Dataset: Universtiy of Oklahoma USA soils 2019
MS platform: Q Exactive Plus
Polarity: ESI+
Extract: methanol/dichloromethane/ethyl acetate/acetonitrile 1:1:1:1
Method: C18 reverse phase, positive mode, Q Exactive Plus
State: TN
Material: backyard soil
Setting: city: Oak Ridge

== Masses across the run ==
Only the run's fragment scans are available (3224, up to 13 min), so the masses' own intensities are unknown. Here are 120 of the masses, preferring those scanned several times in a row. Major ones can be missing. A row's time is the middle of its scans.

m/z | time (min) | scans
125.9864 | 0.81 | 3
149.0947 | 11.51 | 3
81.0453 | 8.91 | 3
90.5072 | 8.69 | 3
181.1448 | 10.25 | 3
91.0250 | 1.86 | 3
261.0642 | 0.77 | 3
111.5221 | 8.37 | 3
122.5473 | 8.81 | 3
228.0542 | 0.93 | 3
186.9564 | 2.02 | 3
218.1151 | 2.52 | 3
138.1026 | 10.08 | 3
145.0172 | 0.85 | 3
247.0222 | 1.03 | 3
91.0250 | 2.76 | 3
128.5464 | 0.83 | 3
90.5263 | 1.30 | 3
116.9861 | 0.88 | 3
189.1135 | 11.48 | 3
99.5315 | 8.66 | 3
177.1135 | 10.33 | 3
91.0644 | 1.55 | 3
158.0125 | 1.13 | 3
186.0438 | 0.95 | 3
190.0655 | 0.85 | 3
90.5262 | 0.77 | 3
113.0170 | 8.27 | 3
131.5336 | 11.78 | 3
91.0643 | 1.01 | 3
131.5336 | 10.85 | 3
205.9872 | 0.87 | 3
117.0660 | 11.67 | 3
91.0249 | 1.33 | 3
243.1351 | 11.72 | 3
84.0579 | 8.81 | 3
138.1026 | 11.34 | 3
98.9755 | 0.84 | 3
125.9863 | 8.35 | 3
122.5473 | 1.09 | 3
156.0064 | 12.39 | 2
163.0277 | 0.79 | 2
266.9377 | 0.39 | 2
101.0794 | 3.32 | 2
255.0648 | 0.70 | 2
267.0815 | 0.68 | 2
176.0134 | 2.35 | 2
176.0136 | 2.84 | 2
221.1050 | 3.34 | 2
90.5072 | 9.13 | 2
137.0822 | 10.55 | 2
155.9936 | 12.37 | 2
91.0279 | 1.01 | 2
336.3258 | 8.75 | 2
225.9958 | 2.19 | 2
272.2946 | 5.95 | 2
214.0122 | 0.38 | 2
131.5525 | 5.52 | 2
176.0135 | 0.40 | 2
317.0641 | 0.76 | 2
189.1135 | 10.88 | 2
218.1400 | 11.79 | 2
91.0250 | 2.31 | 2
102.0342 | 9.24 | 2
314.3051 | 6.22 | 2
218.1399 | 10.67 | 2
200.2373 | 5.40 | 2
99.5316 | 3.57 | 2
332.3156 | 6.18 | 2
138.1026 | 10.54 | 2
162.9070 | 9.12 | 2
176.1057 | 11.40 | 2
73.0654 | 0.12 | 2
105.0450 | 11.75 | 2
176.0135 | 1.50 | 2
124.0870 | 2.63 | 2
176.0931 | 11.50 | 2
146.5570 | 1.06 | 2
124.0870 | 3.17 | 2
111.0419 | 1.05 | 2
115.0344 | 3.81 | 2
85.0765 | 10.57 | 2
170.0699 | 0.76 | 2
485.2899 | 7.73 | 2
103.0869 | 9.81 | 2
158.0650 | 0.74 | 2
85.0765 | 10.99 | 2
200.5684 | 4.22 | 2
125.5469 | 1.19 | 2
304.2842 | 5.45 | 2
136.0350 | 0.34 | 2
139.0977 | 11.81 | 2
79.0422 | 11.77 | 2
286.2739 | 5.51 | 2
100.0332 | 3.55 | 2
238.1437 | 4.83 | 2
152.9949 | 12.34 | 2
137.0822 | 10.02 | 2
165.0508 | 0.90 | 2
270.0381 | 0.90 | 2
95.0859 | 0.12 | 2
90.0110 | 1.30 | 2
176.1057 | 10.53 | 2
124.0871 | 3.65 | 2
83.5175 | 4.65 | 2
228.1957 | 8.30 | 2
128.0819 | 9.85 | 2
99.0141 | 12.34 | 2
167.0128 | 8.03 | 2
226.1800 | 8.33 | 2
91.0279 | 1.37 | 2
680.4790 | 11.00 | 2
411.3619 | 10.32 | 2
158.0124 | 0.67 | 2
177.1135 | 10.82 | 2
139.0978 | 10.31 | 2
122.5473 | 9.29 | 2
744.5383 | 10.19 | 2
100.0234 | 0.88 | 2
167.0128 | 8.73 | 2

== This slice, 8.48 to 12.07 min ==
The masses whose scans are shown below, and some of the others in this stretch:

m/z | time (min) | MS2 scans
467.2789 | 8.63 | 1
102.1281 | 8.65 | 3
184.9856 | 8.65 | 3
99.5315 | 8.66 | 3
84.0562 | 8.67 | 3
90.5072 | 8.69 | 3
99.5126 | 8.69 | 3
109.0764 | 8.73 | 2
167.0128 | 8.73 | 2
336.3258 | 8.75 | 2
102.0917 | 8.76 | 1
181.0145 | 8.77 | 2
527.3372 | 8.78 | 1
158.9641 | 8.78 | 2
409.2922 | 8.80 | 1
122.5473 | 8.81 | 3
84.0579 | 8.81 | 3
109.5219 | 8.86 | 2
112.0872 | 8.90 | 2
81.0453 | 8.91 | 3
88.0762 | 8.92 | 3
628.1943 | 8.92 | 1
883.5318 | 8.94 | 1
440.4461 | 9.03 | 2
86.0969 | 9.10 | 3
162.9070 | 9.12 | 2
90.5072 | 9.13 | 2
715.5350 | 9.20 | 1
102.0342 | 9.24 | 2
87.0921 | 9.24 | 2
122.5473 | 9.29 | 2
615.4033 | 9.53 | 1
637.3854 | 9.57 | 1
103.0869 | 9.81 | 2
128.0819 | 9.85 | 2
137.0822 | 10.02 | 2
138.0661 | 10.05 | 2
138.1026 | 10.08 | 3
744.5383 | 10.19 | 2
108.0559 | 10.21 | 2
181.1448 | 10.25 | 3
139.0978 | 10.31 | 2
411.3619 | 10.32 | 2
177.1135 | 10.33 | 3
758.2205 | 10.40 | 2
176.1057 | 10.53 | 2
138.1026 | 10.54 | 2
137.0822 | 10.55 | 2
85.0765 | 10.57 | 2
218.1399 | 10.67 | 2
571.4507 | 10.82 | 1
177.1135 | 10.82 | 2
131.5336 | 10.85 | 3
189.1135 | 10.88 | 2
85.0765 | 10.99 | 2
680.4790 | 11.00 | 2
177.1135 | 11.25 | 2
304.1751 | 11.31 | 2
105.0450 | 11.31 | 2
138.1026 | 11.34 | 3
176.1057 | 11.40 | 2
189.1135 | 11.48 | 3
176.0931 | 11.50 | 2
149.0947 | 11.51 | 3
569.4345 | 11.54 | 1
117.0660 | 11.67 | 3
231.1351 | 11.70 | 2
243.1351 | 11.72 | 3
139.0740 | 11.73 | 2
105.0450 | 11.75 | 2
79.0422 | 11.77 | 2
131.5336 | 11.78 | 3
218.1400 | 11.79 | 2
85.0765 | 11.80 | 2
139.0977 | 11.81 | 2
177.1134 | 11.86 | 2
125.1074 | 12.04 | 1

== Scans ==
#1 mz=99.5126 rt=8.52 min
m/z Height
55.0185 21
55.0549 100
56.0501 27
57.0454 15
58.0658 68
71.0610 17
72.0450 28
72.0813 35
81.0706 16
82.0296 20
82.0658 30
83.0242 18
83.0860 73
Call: No annotation.

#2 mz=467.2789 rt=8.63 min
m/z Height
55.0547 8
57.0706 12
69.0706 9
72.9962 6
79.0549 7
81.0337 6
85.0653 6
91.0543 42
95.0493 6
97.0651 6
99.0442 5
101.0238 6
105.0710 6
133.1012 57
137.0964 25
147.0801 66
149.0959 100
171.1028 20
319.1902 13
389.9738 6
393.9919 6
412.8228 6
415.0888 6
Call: The ion is C29H39O5+. Confidence 0.99.
Annotated peaks:
55.0547 C4H7+
57.0706 C4H9+
69.0706 C5H9+
79.0549 C6H7+
81.0337 C5H5O+
85.0653 C5H9O+
91.0543 C7H7+
95.0493 C6H7O+
97.0651 C6H9O+
99.0442 C5H7O2+
101.0238 C4H5O3+
105.0710 C8H9+
133.1012 C10H13+
137.0964 C9H13O+
147.0801 C10H11O+
149.0959 C10H13O+
171.1028 C9H15O3+
319.1902 C19H27O4+

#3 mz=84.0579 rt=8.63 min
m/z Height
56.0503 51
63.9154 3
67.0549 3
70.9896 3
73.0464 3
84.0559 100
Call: Small ions: 67.0549 C5H7+, 56.0503 C3H6N+.

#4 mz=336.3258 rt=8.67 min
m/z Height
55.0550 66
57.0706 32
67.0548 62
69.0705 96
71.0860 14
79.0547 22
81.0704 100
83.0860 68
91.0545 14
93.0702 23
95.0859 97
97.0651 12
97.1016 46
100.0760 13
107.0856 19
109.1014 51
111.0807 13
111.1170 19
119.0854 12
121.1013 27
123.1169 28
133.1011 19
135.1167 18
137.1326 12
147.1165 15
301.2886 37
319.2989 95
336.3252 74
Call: Tentatively the lipid FA 22:2 amide (C22H41NO, [M+H]+). Confidence 0.53.
Annotated peaks:
55.0550 C4H7+
57.0706 C4H9+
67.0548 C5H7+
69.0705 C5H9+
71.0860 C5H11+
79.0547 C6H7+
81.0704 C6H9+
83.0860 C6H11+
91.0545 C7H7+
93.0702 C7H9+
95.0859 C7H11+
97.0651 C6H9O+
97.1016 C7H13+
100.0760 C5H10NO+
107.0856 C8H11+
109.1014 C8H13+
111.0807 C7H11O+
111.1170 C8H15+
119.0854 C9H11+
121.1013 C9H13+
123.1169 C9H15+
133.1011 C10H13+
135.1167 C10H15+
137.1326 C10H17+
147.1165 C11H15+
301.2886 C22H37+ (loss of H2O + NH3)
319.2989 C22H39O+ (loss of NH3)
336.3252 precursor

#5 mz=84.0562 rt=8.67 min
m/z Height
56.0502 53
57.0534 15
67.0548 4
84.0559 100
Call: Likely formula C3H5N3 ([M+H]+, ion C3H6N3+).

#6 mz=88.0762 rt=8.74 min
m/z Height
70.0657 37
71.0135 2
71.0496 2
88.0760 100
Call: Losses from the precursor: H2O to 70.0657. Ranked ion formulas (unconfirmed): C4H10NO+, score 0.69. Top candidate: [M+H]+ of C4H9NO. If C4H10NO+: peaks explained: 71.0496 C4H7O+, 70.0657 C4H8N+.

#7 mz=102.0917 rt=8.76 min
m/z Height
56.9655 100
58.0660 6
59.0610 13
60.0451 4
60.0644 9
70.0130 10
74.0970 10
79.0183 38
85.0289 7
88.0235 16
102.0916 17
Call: The ion is C5H12NO+. Possibly formed in the source. Much of the strong signal is not assigned to this ion.

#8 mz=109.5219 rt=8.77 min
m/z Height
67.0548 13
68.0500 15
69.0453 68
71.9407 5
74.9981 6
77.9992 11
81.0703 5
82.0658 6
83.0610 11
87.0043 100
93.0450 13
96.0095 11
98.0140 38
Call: No confident match or formula.

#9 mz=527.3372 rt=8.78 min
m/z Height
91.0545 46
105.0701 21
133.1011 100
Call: Best ion formula, uncertain: C32H47O6+. Confidence 0.78.
Annotated peaks:
91.0545 C7H7+
105.0701 C8H9+
133.1011 C10H13+

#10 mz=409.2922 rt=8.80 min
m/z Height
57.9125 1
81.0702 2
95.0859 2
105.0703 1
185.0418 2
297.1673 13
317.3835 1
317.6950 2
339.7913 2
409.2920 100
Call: Small ions: 105.0703 C8H9+, 95.0859 C7H11+, 81.0702 C6H9+. Ranked ion formulas (unconfirmed): C22H42NaO5+, score 0.11.

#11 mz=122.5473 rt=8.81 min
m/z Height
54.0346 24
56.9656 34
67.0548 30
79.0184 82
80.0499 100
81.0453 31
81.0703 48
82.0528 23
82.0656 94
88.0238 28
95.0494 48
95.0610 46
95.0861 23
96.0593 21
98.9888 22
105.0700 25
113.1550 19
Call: No annotation.

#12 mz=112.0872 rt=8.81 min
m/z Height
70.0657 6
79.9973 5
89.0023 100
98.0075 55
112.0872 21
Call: Likely formula C5H9N3 ([M+H]+, ion C5H10N3+). Much of the strong signal is not assigned to this ion.

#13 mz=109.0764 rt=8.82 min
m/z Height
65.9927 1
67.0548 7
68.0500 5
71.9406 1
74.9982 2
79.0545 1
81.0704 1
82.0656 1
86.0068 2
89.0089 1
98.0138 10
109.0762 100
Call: The ion is C6H9N2+.

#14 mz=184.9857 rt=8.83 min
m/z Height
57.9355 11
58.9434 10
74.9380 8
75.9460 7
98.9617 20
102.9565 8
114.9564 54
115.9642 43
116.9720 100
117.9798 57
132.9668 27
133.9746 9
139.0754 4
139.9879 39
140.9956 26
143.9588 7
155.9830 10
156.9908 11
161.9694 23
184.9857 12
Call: Likely inorganic or metal-containing ion. Confidence 0.80.

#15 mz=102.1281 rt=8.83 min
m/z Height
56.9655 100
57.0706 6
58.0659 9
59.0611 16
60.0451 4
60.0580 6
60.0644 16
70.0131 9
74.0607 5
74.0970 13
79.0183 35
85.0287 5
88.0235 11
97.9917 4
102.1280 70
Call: Best ion formula, uncertain: C6H16N+. Much of the strong signal is not assigned to this ion.

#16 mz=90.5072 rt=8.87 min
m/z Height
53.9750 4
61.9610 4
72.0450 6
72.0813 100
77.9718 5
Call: Unassigned.

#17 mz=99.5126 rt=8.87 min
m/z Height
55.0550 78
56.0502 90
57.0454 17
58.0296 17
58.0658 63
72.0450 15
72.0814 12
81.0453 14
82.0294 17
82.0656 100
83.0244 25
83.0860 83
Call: No annotation.

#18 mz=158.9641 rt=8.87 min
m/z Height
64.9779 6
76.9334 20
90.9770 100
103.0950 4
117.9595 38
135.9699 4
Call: Likely salt cluster ion. Confidence 0.80.

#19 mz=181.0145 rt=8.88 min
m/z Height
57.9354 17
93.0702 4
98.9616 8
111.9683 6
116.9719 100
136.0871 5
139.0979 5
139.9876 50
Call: Likely inorganic or metal-containing ion. Confidence 0.80.

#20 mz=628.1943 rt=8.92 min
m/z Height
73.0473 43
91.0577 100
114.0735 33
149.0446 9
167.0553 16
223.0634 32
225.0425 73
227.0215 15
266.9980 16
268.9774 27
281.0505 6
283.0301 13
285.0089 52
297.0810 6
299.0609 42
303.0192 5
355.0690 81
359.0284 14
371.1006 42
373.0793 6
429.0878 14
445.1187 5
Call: Likely siloxane background ion. Confidence 0.95.

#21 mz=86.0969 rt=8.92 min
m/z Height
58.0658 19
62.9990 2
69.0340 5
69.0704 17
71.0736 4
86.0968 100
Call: Likely formula C5H11N ([M+H]+, ion C5H12N+). Confidence 0.89.
Candidates for C5H11N [M+H]+, with the chance of each:
Piperidine, C1CCNCC1: 0.20
3-methylbutan-1-imine, CC(C)CC=N: 0.10
2-methylbutan-1-imine, CCC(C)C=N: 0.04
something else: 0.66
Annotated peaks:
58.0658 C3H8N+ (loss of C2H4)
69.0704 C5H9+ (loss of NH3)
86.0968 precursor

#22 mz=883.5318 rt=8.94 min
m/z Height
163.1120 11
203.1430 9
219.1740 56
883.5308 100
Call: Best ion formula, uncertain: C52H76NaO10+. Another ion of the same compound would help confirm this. Confidence 0.73.
Annotated peaks:
163.1120 C11H15O+
203.1430 C14H19O+
219.1740 C15H23O+
883.5308 precursor

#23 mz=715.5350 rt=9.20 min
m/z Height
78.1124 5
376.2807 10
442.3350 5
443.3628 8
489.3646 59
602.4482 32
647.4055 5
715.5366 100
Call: Best ion formula, uncertain: C39H72N4NaO6+. Confidence 0.69.
Annotated peaks:
376.2807 C18H38N3O5+
715.5366 precursor

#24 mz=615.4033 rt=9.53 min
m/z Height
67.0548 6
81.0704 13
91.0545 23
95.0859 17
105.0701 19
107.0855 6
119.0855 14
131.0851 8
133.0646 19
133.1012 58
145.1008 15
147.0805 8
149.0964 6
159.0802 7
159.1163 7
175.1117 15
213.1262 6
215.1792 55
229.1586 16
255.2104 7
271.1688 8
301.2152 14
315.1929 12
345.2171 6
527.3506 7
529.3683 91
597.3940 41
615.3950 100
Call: Losses from the precursor: H2O to 597.3940. Ranked ion formulas (unconfirmed): C32H59N2O7S+, score 0.79; C38H56NaO5+, score 0.20. Top candidate: [M+H]+ of C32H58N2O7S. If C32H59N2O7S+: peaks explained: 597.3940 C32H57N2O6S+, 529.3683 C28H53N2O5S+, 527.3506 C28H51N2O5S+, 315.1929 C15H27N2O5+, 271.1688 C18H23O2+, 255.2104 C19H27+, 229.1586 C16H21O+, 215.1792 C16H23+, 175.1117 C12H15O+, 159.1163 C12H15+, 159.0802 C11H11O+, 149.0964 C10H13O+, 147.0805 C10H11O+, 145.1008 C11H13+, 133.1012 C10H13+, 133.0646 C9H9O+, 131.0851 C10H11+, 119.0855 C9H11+, 107.0855 C8H11+, 105.0701 C8H9+, 95.0859 C7H11+, 91.0545 C7H7+, 81.0704 C6H9+, 67.0548 C5H7+.

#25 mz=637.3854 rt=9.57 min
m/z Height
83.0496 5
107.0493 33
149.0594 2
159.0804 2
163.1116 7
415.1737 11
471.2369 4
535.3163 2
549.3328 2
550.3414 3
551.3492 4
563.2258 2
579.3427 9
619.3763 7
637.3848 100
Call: Losses from the precursor: H2O to 619.3763. Small ions: 107.0493 C7H7O+, 83.0496 C5H7O+.

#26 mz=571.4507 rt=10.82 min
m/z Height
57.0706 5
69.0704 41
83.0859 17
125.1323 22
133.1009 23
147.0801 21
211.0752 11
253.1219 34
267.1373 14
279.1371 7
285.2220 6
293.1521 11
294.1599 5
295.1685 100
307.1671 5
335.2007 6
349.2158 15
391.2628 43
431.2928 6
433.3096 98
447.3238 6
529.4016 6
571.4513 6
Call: The ion is C40H59O2+. Confidence 0.99. Class: Prenol lipids.
Annotated peaks:
57.0706 C4H9+
69.0704 C5H9+
83.0859 C6H11+
125.1323 C9H17+
133.1009 C10H13+
147.0801 C10H11O+
211.0752 C14H11O2+
253.1219 C17H17O2+
267.1373 C18H19O2+
285.2220 C20H29O+
335.2007 C23H27O2+
349.2158 C24H29O2+
391.2628 C27H35O2+
433.3096 C30H41O2+
571.4513 precursor

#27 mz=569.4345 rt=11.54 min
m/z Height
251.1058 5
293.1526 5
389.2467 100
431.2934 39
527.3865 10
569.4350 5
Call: Likely formula C40H56O2 ([M+H]+, ion C40H57O2+). Confidence 0.71. Class: Prenol lipids.
Candidates for C40H56O2 [M+H]+, with the chance of each:
CC(C)c1c(O)c(-c2cc3c(c(C(C)C)c2O)CCC2C(C)(C)CCCC32C)cc2c1C=CC1C(C)(C)CCCC21C (in silico): 0.10
CC(C)C1=CC23CCC4C(C)(C)CCCC4(C)C2CC1CC31C(=O)Oc2cc3c(cc21)CCC1C(C)(C)CCCC31C: 0.07
something else: 0.83
Annotated peaks:
389.2467 C27H33O2+
569.4350 precursor

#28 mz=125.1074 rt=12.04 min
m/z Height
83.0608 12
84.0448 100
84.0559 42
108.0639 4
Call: The ion is C7H13N2+. Another ion of the same compound would help confirm this.

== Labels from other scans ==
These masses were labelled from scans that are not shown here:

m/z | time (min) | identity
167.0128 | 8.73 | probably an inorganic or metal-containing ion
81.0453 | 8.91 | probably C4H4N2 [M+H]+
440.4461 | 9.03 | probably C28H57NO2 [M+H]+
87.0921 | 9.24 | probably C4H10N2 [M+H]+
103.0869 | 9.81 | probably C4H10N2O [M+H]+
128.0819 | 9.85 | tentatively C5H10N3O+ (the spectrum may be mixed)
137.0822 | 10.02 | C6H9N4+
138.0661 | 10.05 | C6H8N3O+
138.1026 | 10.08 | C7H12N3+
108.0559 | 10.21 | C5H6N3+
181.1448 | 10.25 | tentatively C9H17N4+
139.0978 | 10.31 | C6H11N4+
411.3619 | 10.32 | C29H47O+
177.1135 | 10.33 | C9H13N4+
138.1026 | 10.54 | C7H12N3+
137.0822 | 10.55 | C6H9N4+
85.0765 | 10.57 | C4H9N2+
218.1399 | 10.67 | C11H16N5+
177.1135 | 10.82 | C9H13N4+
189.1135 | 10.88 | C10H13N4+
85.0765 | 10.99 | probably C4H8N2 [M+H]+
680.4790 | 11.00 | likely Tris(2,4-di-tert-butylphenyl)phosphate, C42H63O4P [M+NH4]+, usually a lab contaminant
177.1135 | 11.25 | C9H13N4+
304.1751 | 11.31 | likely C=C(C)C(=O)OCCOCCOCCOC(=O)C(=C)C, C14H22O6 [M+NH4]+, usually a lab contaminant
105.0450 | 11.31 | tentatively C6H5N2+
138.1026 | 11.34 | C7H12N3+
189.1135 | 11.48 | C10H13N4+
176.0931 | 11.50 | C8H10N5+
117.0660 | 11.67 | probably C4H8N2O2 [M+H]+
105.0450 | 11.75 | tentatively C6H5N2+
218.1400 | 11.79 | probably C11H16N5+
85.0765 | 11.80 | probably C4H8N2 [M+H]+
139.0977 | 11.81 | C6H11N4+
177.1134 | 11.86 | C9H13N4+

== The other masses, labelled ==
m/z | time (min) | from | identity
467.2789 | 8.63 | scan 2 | C29H39O5+
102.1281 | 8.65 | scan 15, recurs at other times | tentatively C6H16N+ (the spectrum may be mixed) (perhaps background, or a peak's tail)
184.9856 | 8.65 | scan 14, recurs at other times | probably an inorganic or metal-containing ion (perhaps background, or a peak's tail)
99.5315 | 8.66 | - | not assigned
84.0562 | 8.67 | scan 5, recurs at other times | probably C3H5N3 [M+H]+ (perhaps background, or a peak's tail)
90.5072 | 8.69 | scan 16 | not assigned
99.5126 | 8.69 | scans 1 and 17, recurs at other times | not assigned (perhaps background, or a peak's tail)
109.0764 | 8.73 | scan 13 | probably C6H9N2+
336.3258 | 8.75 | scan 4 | tentatively FA 22:2 amide, C22H41NO [M+H]+, usually a lab contaminant
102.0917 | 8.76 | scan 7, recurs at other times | probably C5H12NO+ (the spectrum may be mixed) (perhaps background, or a peak's tail)
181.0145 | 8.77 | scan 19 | probably an inorganic or metal-containing ion
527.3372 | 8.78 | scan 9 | tentatively C32H47O6+
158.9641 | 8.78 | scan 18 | probably a salt cluster ion
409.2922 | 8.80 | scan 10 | not assigned
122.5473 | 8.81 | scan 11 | not assigned
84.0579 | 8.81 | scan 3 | not assigned
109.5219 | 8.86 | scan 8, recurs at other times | not assigned (perhaps background, or a peak's tail)
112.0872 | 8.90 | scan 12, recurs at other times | probably C5H9N3 [M+H]+ (the spectrum may be mixed) (perhaps background, or a peak's tail)
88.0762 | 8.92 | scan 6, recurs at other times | not assigned (perhaps background, or a peak's tail)
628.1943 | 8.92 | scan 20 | probably a siloxane background ion
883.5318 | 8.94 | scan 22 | tentatively C52H76NaO10+
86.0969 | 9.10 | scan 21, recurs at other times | probably C5H11N [M+H]+ (perhaps background, or a peak's tail)
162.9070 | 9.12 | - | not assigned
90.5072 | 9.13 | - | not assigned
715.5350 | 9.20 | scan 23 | tentatively C39H72N4NaO6+
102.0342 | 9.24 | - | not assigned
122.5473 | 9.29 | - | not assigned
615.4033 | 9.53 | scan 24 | not assigned
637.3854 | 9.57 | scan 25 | not assigned
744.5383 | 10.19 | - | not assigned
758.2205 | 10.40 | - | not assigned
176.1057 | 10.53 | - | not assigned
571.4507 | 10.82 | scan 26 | C40H59O2+
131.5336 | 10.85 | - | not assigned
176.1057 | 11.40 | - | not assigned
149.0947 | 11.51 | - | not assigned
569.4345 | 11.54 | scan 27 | probably C40H56O2 [M+H]+
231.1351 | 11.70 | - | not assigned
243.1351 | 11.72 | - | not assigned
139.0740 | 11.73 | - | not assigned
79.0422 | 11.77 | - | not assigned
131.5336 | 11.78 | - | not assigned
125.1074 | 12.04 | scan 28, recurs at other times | probably C7H13N2+ (perhaps background, or a peak's tail)